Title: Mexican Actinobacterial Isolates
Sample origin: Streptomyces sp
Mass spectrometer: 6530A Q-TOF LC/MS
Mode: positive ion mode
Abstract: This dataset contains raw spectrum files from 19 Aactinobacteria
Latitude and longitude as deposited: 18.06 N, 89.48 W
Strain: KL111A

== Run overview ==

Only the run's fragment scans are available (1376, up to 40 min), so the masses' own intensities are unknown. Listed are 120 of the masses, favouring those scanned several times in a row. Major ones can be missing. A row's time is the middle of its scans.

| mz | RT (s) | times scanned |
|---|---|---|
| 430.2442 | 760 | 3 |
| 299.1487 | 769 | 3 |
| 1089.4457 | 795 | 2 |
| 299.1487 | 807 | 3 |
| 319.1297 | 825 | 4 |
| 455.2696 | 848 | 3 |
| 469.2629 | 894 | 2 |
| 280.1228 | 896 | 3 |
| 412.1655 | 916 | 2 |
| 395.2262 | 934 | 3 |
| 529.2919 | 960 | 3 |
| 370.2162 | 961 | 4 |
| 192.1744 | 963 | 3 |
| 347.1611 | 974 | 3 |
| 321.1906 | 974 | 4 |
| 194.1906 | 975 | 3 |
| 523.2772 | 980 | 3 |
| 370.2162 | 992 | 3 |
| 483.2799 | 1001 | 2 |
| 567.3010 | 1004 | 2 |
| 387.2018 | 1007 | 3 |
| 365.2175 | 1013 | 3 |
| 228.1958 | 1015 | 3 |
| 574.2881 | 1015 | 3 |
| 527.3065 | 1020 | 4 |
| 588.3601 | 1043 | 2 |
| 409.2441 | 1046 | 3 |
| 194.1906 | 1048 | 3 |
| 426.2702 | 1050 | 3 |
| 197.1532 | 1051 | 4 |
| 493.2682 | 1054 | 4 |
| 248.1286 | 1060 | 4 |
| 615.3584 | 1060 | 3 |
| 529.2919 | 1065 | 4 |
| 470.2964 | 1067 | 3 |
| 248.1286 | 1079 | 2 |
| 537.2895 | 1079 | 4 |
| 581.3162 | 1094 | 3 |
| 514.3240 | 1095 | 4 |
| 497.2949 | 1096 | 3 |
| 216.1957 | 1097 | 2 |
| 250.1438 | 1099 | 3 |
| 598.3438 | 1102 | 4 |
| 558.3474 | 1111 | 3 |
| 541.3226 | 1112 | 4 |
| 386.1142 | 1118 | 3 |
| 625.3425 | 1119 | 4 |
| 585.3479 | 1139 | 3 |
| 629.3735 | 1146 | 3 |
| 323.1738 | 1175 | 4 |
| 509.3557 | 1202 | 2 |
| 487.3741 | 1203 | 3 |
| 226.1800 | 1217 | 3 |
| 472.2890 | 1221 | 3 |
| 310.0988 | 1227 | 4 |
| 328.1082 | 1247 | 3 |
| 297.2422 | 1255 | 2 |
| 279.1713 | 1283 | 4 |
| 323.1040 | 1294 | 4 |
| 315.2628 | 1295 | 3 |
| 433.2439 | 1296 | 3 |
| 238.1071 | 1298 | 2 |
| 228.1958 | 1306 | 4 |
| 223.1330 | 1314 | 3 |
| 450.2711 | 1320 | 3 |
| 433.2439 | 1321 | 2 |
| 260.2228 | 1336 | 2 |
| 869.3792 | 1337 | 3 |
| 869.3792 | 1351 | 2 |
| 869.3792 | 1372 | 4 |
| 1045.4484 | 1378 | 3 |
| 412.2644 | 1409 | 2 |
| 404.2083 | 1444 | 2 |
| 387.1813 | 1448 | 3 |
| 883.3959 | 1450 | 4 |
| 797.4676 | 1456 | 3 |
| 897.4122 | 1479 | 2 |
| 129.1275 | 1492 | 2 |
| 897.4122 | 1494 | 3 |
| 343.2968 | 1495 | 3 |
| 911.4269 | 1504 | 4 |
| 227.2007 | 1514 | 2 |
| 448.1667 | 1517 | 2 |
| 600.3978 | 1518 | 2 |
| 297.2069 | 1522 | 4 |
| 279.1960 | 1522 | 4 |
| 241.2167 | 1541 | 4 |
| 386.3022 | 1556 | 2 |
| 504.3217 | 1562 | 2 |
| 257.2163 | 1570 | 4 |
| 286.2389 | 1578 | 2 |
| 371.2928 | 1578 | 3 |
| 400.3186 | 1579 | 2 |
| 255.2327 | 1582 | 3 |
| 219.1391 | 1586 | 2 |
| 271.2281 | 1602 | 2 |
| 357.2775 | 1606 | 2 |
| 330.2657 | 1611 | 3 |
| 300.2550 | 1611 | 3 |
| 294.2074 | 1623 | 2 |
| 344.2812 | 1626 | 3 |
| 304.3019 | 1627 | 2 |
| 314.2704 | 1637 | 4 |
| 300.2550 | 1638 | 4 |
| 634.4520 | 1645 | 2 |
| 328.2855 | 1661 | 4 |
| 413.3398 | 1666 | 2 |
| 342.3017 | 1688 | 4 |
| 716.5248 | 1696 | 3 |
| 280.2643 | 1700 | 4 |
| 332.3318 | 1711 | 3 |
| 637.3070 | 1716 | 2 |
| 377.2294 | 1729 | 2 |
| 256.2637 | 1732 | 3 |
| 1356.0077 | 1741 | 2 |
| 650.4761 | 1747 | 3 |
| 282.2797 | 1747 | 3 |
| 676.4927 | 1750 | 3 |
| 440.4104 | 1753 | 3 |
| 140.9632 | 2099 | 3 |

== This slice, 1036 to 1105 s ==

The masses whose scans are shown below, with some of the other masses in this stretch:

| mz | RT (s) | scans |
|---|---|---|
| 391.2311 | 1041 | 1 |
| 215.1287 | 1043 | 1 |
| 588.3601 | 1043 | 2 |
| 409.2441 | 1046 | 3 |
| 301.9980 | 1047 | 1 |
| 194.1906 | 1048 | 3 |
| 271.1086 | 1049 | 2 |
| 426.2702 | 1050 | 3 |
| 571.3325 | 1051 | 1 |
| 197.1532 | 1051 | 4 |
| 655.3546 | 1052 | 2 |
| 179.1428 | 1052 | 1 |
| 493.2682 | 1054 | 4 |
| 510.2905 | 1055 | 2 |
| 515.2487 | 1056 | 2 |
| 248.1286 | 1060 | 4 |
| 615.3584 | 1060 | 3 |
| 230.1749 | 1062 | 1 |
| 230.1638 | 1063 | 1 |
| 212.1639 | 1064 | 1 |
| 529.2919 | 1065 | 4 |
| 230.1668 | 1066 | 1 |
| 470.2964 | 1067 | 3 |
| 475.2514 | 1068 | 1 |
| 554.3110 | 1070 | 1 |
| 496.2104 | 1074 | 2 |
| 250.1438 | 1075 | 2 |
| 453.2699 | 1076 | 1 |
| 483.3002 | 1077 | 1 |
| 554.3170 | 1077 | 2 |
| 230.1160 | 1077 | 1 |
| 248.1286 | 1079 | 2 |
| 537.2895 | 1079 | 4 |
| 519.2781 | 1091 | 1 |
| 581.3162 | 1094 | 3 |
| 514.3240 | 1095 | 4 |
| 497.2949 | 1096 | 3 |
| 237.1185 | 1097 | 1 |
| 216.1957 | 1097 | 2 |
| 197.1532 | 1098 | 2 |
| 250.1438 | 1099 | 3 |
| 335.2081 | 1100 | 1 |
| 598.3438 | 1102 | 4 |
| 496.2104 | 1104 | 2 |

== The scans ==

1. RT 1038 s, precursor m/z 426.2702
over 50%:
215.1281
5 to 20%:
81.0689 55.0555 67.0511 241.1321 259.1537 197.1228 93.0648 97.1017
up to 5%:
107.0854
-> Ion formula probably C19H40NO9+. Another ion of the same compound would help confirm this.
Peak assignments:
- 215.1281: C11H19O4+
- 107.0854: C8H11+
- 97.1017: C7H13+
- 81.0689: C6H9+
- 55.0555: C4H7+

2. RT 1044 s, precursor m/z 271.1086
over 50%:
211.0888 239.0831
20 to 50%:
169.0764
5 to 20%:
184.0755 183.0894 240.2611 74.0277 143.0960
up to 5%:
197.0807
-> Losses from the precursor: CH4O to 239.0831, C2H4O2 to 211.0888.

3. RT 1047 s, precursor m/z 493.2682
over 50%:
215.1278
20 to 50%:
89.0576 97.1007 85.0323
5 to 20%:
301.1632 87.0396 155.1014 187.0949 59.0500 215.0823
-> Fragments with one fitting formula: 97.1007 C7H13+, 89.0576 C4H9O2+, 59.0500 C3H7O+. Possible markers: 89.0576 (polyethylene glycol unit).

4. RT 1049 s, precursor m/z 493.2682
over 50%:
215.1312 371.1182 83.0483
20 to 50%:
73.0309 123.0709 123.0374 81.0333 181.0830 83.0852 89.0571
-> Fragments with one fitting formula: 83.0852 C6H11+.

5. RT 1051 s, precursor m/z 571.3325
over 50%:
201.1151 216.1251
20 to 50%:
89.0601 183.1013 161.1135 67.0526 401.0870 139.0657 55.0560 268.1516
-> Fragments with one fitting formula: 89.0601 C4H9O2+, 55.0560 C4H7+. Possible markers: 89.0601 (polyethylene glycol unit).

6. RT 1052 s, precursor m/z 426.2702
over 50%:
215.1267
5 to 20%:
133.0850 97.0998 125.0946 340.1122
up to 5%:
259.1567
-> C19H40NO9+; most likely C19H36O9 as [M+NH4]+. No structure assigned.
Chance of each structure for C19H36O9 [M+NH4]+:
- 0.16 O=C(O)CCCCCCCC(=O)OCCOCCOCCOCCOCCO (in silico)
- 0.84 none of these
Peak assignments:
- 215.1267: C11H19O4+
- 133.0850: C6H13O3+
- 125.0946: C8H13O+
- 97.0998: C7H13+

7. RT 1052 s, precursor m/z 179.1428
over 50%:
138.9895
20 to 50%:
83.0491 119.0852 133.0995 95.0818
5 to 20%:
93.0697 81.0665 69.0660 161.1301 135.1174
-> The ion is C12H19O+. Some main peaks are unassigned, so the spectrum may be mixed.

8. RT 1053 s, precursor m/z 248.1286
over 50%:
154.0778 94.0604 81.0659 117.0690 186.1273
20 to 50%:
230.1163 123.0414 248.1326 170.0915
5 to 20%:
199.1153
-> Ion formula probably C14H18NO3+.
Chance of each structure for C14H17NO3 [M+H]+:
- 0.07 2-oxo-N-phenyl-5-propyloxolane-3-carboxamide, CCCC1CC(C(=O)Nc2ccccc2)C(=O)O1
- 0.05 CC1=CNC(C2=CC(O)=CC(C(=O)O)CC2)C=C1
- 0.04 2-oxo-N-phenyl-5-propan-2-yloxolane-3-carboxamide, CC(C)C1CC(C(=O)Nc2ccccc2)C(=O)O1
- 0.04 O=C1OCC2=C1C13CC(O)CC=C1CCN3CC2 (in silico)
- 0.80 none of these
Peak assignments:
- 230.1163: C14H16NO2+ loss of H2O
- 186.1273: C13H16N+ loss of CH2O3
- 117.0690: C9H9+ loss of C5H9NO3

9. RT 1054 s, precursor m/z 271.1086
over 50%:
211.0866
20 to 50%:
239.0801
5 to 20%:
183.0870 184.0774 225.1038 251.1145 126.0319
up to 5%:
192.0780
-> Ion C15H15N2O3+; neutral C15H14N2O3, RDBE 10; structure open.
Peak assignments:
- 239.0801: C14H11N2O2+ loss of CH4O
- 225.1038: C14H13N2O+ loss of CH2O2
- 211.0866: C13H11N2O+ loss of C2H4O2
- 184.0774: C12H10NO+ loss of C3H5NO2

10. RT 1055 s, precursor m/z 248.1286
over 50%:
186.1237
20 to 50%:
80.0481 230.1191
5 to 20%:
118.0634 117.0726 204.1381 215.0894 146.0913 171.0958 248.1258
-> C14H18NO3+; most likely C14H17NO3 as [M+H]+. No structure assigned.

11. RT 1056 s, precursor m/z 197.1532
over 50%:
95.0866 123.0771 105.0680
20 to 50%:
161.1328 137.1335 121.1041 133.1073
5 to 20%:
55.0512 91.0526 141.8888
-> C12H21O2+; most likely C12H20O2 as [M+H]+. No structure assigned.
Chance of each structure for C12H20O2 [M+H]+:
- 0.12 6-Dodecen-4-olide, CCCCCC=CCC1CCC(=O)O1
- 0.09 3,4,5-Trimethyl-5-pentyl-5H-furan-2-one, CCCCCC1(C)OC(=O)C(C)=C1C
- 0.79 none of these
Peak assignments:
- 161.1328: C12H17+ loss of 2 H2O
- 137.1335: C10H17+ loss of C2H4O2
- 105.0680: C8H9+
- 95.0866: C7H11+ loss of C5H10O2
- 91.0526: C7H7+

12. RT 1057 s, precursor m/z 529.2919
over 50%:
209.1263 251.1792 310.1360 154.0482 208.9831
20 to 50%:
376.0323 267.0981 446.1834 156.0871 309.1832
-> Unknown.

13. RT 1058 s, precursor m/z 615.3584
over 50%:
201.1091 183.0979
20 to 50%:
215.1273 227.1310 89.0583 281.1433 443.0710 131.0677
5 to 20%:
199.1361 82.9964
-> Fragments with one fitting formula: 89.0583 C4H9O2+. Possible markers: 89.0583 (polyethylene glycol unit).

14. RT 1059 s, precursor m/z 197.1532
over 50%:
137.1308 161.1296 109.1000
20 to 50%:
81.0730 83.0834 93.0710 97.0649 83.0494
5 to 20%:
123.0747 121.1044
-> The ion is C12H21O2+.
Peak assignments:
- 137.1308: C10H17+ loss of C2H4O2
- 109.1000: C8H13+ loss of C4H8O2
- 97.0649: C6H9O+ loss of C6H12O
- 93.0710: C7H9+ loss of C5H12O2
- 83.0834: C6H11+ loss of C6H10O2
- 83.0494: C5H7O+ loss of C7H14O

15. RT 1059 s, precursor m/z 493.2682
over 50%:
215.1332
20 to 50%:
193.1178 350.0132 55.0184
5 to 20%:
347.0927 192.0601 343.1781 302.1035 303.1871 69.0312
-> Fragments with one fitting formula: 55.0184 C3H3O+.

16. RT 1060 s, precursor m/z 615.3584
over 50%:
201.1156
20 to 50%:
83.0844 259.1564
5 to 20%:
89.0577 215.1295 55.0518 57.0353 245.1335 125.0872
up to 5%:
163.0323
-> Fragments with one fitting formula: 89.0577 C4H9O2+, 83.0844 C6H11+. Possible markers: 89.0577 (polyethylene glycol unit).

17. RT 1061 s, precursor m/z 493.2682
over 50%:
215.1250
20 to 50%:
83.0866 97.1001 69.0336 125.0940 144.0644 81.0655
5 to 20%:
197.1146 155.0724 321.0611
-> Fragments with one fitting formula: 97.1001 C7H13+, 83.0866 C6H11+.

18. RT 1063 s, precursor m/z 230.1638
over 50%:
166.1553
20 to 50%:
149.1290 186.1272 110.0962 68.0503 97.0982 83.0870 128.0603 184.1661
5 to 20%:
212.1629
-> Fragments with one fitting formula: 83.0870 C6H11+, 68.0503 C4H6N+.

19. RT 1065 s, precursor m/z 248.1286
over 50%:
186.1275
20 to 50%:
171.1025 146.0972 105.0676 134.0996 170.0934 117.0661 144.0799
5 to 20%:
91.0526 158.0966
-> Ion formula probably C14H18NO3+.
Peak assignments:
- 186.1275: C13H16N+ loss of CH2O3
- 171.1025: C9H15O3+ loss of C5H3N
- 158.0966: C11H12N+ loss of C3H6O3
- 146.0972: C10H12N+ loss of C4H6O3
- 144.0799: C10H10N+ loss of C4H8O3
- 91.0526: C7H7+ loss of C7H11NO3

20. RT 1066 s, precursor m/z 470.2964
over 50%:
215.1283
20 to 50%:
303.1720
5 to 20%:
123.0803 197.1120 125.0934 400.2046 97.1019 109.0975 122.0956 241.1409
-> Fragments with one fitting formula: 97.1019 C7H13+.

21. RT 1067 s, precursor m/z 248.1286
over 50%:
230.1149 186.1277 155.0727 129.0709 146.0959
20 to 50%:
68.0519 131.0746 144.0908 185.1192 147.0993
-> Ion formula probably C14H18NO3+.
Peak assignments:
- 230.1149: C14H16NO2+ loss of H2O
- 186.1277: C13H16N+ loss of CH2O3
- 146.0959: C10H12N+ loss of C4H6O3
- 129.0709: C10H9+ loss of C4H9NO3

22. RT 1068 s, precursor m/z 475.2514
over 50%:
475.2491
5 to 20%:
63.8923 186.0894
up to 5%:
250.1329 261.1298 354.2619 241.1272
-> Ion formula probably C21H40NaO10+. Another ion of the same compound would help confirm this.
Peak assignments:
- 475.2491: precursor
- 241.1272: C9H21O7+

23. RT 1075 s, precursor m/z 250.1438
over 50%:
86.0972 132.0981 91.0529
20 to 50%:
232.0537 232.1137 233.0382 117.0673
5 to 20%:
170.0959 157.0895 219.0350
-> The ion is C14H20NO3+.

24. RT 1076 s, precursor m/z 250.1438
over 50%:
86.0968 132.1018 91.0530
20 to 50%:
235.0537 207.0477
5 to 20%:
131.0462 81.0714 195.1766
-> The ion is C14H20NO3+. Likely class: Carboxylic acids and derivatives.
Peak assignments:
- 132.1018: C6H14NO2+ loss of C8H6O
- 91.0530: C7H7+ loss of C7H13NO3
- 86.0968: C5H12N+ loss of C9H8O3
- 81.0714: C6H9+ loss of C8H11NO3

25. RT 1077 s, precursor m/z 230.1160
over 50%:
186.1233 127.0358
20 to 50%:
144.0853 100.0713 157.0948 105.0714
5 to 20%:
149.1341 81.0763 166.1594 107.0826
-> Ion formula probably C14H16NO2+. Another ion of the same compound would help confirm this. Some main peaks are unassigned, so the spectrum may be mixed.

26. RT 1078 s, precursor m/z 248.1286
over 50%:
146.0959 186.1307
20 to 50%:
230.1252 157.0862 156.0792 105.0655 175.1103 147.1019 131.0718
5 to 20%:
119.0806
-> Ion formula probably C14H18NO3+. This scan alone may not settle the call.
Chance of each structure for C14H17NO3 [M+H]+:
- 0.11 3-oxo-4-(1-pyridin-3-ylcyclopentyl)butanoic acid, O=C(O)CC(=O)CC1(c2cccnc2)CCCC1
- 0.10 N-(4-Hydroxypentyl)-3-carboxyindole, CC(O)CCCn1cc(C(=O)O)c2ccccc21
- 0.79 none of these
Peak assignments:
- 175.1103: C12H15O+ loss of C2H3NO2
- 157.0862: C8H13O3+ loss of C6H5N
- 156.0792: C11H10N+ loss of C3H8O3
- 146.0959: C10H12N+ loss of C4H6O3

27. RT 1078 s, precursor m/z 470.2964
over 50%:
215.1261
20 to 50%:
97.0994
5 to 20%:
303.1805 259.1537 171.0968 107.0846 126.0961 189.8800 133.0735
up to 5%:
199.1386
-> C21H44NO10+; most likely C21H40O10 as [M+NH4]+. No structure assigned.
Chance of each structure for C21H40O10 [M+NH4]+:
- 0.21 O=C(O)CCCCCCCC(=O)OCCOCCOCCOCCOCCOCCO (in silico)
- 0.79 none of these
Peak assignments:
- 215.1261: C11H19O4+
- 107.0846: C8H11+
- 97.0994: C7H13+

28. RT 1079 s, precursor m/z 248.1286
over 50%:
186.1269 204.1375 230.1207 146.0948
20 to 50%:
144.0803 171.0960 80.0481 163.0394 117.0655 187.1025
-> Ion formula probably C14H18NO3+.
Chance of each structure for C14H17NO3 [M+H]+:
- 0.13 3-oxo-4-(1-pyridin-3-ylcyclopentyl)butanoic acid, O=C(O)CC(=O)CC1(c2cccnc2)CCCC1
- 0.12 N-(4-Hydroxypentyl)-3-carboxyindole, CC(O)CCCn1cc(C(=O)O)c2ccccc21
- 0.75 none of these
Peak assignments:
- 204.1375: C13H18NO+ loss of CO2
- 186.1269: C13H16N+ loss of CH2O3
- 163.0394: C9H7O3+ loss of C5H11N
- 146.0948: C10H12N+ loss of C4H6O3
- 144.0803: C10H10N+ loss of C4H8O3
- 80.0481: C5H6N+ loss of C9H12O3

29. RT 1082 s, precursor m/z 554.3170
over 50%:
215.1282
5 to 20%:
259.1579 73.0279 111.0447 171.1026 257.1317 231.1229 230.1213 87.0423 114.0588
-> Fragments with one fitting formula: 87.0423 C4H7O2+, 73.0279 C3H5O2+.

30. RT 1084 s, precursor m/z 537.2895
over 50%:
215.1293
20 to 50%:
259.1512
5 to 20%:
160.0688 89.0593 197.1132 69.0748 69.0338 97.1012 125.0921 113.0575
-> Fragments with one fitting formula: 97.1012 C7H13+, 89.0593 C4H9O2+. Possible markers: 89.0593 (polyethylene glycol unit).

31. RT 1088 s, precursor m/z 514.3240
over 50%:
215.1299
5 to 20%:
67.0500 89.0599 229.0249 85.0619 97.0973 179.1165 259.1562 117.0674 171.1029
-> Ion formula probably C23H48NO11+. This scan alone may not settle the call.
Peak assignments:
- 171.1029: C9H15O3+
- 89.0599: C4H9O2+

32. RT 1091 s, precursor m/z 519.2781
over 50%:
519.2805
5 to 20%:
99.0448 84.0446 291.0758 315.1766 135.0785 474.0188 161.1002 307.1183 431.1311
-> Ion formula probably C23H44NaO11+. Another ion of the same compound would help confirm this.

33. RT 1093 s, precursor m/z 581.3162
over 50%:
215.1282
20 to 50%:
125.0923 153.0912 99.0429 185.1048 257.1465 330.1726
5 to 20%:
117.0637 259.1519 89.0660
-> Fragments with one fitting formula: 117.0637 C4H9N2O2+.

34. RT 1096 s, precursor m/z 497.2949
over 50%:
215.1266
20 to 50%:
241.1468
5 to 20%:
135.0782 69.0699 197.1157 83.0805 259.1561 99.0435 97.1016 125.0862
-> Ion formula probably C23H45O11+. This scan alone may not settle the call.
Peak assignments:
- 259.1561: C13H23O5+
- 215.1266: C11H19O4+
- 197.1157: C11H17O3+
- 135.0782: C9H11O+
- 99.0435: C5H7O2+
- 97.1016: C7H13+
- 69.0699: C5H9+

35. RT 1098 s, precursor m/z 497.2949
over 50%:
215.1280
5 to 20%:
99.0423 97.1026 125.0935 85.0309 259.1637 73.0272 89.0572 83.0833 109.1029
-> C23H45O11+; most likely C23H44O11 as [M+H]+. No structure assigned.
Chance of each structure for C23H44O11 [M+H]+:
- 0.08 O=C(CCCCCCCC(=O)OCCOCCOCCOCCO)OCCOCCOCCO (in silico)
- 0.05 O=C(O)CCCCCCCC(=O)OCCOCCOCCOCCOCCOCCOCCO (in silico)
- 0.87 none of these
Peak assignments:
- 215.1280: C11H19O4+
- 99.0423: C5H7O2+
- 97.1026: C7H13+
- 73.0272: C3H5O2+

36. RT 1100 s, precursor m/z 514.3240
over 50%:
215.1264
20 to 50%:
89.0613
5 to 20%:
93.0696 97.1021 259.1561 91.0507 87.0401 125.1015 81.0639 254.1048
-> C23H48NO11+; most likely C23H44O11 as [M+NH4]+. No structure assigned.
Peak assignments:
- 215.1264: C11H19O4+
- 97.1021: C7H13+
- 93.0696: C7H9+
- 89.0613: C4H9O2+

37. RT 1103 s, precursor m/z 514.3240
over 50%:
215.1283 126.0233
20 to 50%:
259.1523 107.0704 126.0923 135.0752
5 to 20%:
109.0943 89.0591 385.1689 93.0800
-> Ion formula probably C23H48NO11+. This scan alone may not settle the call.
Peak assignments:
- 385.1689: C15H29O11+ loss of C8H19N
- 259.1523: C13H23O5+
- 215.1283: C11H19O4+
- 107.0704: C4H11O3+
- 89.0591: C4H9O2+

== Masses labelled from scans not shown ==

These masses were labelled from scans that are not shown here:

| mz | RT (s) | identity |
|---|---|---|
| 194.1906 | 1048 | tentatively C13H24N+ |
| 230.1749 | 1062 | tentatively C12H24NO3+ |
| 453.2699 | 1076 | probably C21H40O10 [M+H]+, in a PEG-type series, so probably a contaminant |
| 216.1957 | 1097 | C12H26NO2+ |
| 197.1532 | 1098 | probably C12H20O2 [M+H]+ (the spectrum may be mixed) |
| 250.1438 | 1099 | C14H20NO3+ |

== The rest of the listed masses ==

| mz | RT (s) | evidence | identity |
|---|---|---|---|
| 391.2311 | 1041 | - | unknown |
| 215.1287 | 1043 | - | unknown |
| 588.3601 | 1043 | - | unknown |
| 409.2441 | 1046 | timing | probably [M+H]+ of the molecule that gives 426.2702 (C19H36O9), in a PEG-type series, so probably a contaminant |
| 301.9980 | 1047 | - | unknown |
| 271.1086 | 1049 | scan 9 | C15H15N2O3+ |
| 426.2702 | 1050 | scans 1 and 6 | probably C19H36O9 [M+NH4]+, in a PEG-type series, so probably a contaminant |
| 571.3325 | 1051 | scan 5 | unknown |
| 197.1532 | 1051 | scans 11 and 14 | probably C12H20O2 [M+H]+ |
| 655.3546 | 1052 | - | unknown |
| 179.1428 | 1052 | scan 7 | probably C12H19O+ (the spectrum may be mixed) |
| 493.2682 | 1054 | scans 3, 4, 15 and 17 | unknown |
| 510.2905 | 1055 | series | probably an ethoxylated polymer, in a series 44.026 Da apart in neutral mass |
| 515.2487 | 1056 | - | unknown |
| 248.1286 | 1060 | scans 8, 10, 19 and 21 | probably C14H17NO3 [M+H]+ |
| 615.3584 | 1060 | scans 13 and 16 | unknown |
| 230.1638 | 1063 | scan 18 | unknown |
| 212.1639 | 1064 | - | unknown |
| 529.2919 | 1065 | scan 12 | unknown |
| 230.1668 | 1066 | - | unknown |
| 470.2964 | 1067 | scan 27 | probably C21H40O10 [M+NH4]+, in a PEG-type series, so probably a contaminant |
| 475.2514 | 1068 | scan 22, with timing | probably [M+Na]+ of the molecule that gives 470.2964 (C21H40O10), in a PEG-type series, so probably a contaminant |
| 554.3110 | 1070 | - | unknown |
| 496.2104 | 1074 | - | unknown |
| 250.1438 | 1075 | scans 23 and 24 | probably C14H20NO3+ |
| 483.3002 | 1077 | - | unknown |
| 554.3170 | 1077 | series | probably an ethoxylated polymer, in a series 44.026 Da apart in neutral mass |
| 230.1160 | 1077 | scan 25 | tentatively C14H16NO2+ (the spectrum may be mixed) |
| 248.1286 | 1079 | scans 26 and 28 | tentatively C14H18NO3+ |
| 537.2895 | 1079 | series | probably an ethoxylated polymer, in a series 44.026 Da apart in neutral mass |
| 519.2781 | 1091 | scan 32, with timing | probably [M+Na]+ of the molecule that gives 514.3240 (C23H44O11), in a PEG-type series, so probably a contaminant |
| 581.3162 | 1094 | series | probably an ethoxylated polymer, in a series 44.026 Da apart in neutral mass |
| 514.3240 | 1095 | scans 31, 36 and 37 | probably C23H44O11 [M+NH4]+, in a PEG-type series, so probably a contaminant |
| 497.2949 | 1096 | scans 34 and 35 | probably C23H44O11 [M+H]+, in a PEG-type series, so probably a contaminant |
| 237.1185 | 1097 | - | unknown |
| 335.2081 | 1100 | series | probably an ethoxylated polymer, in a series 44.026 Da apart in neutral mass |
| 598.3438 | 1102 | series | probably an ethoxylated polymer, in a series 44.026 Da apart in neutral mass |
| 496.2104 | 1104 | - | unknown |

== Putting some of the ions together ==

- At 1050 s, 2 masses probably come from one molecule, C19H36O9, in a PEG-type series, so probably a contaminant: 426.2702 [M+NH4]+ and 409.2441 [M+H]+.
- At 1067 s, 2 masses probably come from one molecule, C21H40O10, in a PEG-type series, so probably a contaminant: 470.2964 [M+NH4]+ and 475.2514 [M+Na]+.
- At 1095 s, 2 masses probably come from one molecule, C23H44O11, in a PEG-type series, so probably a contaminant: 514.3240 [M+NH4]+ and 519.2781 [M+Na]+.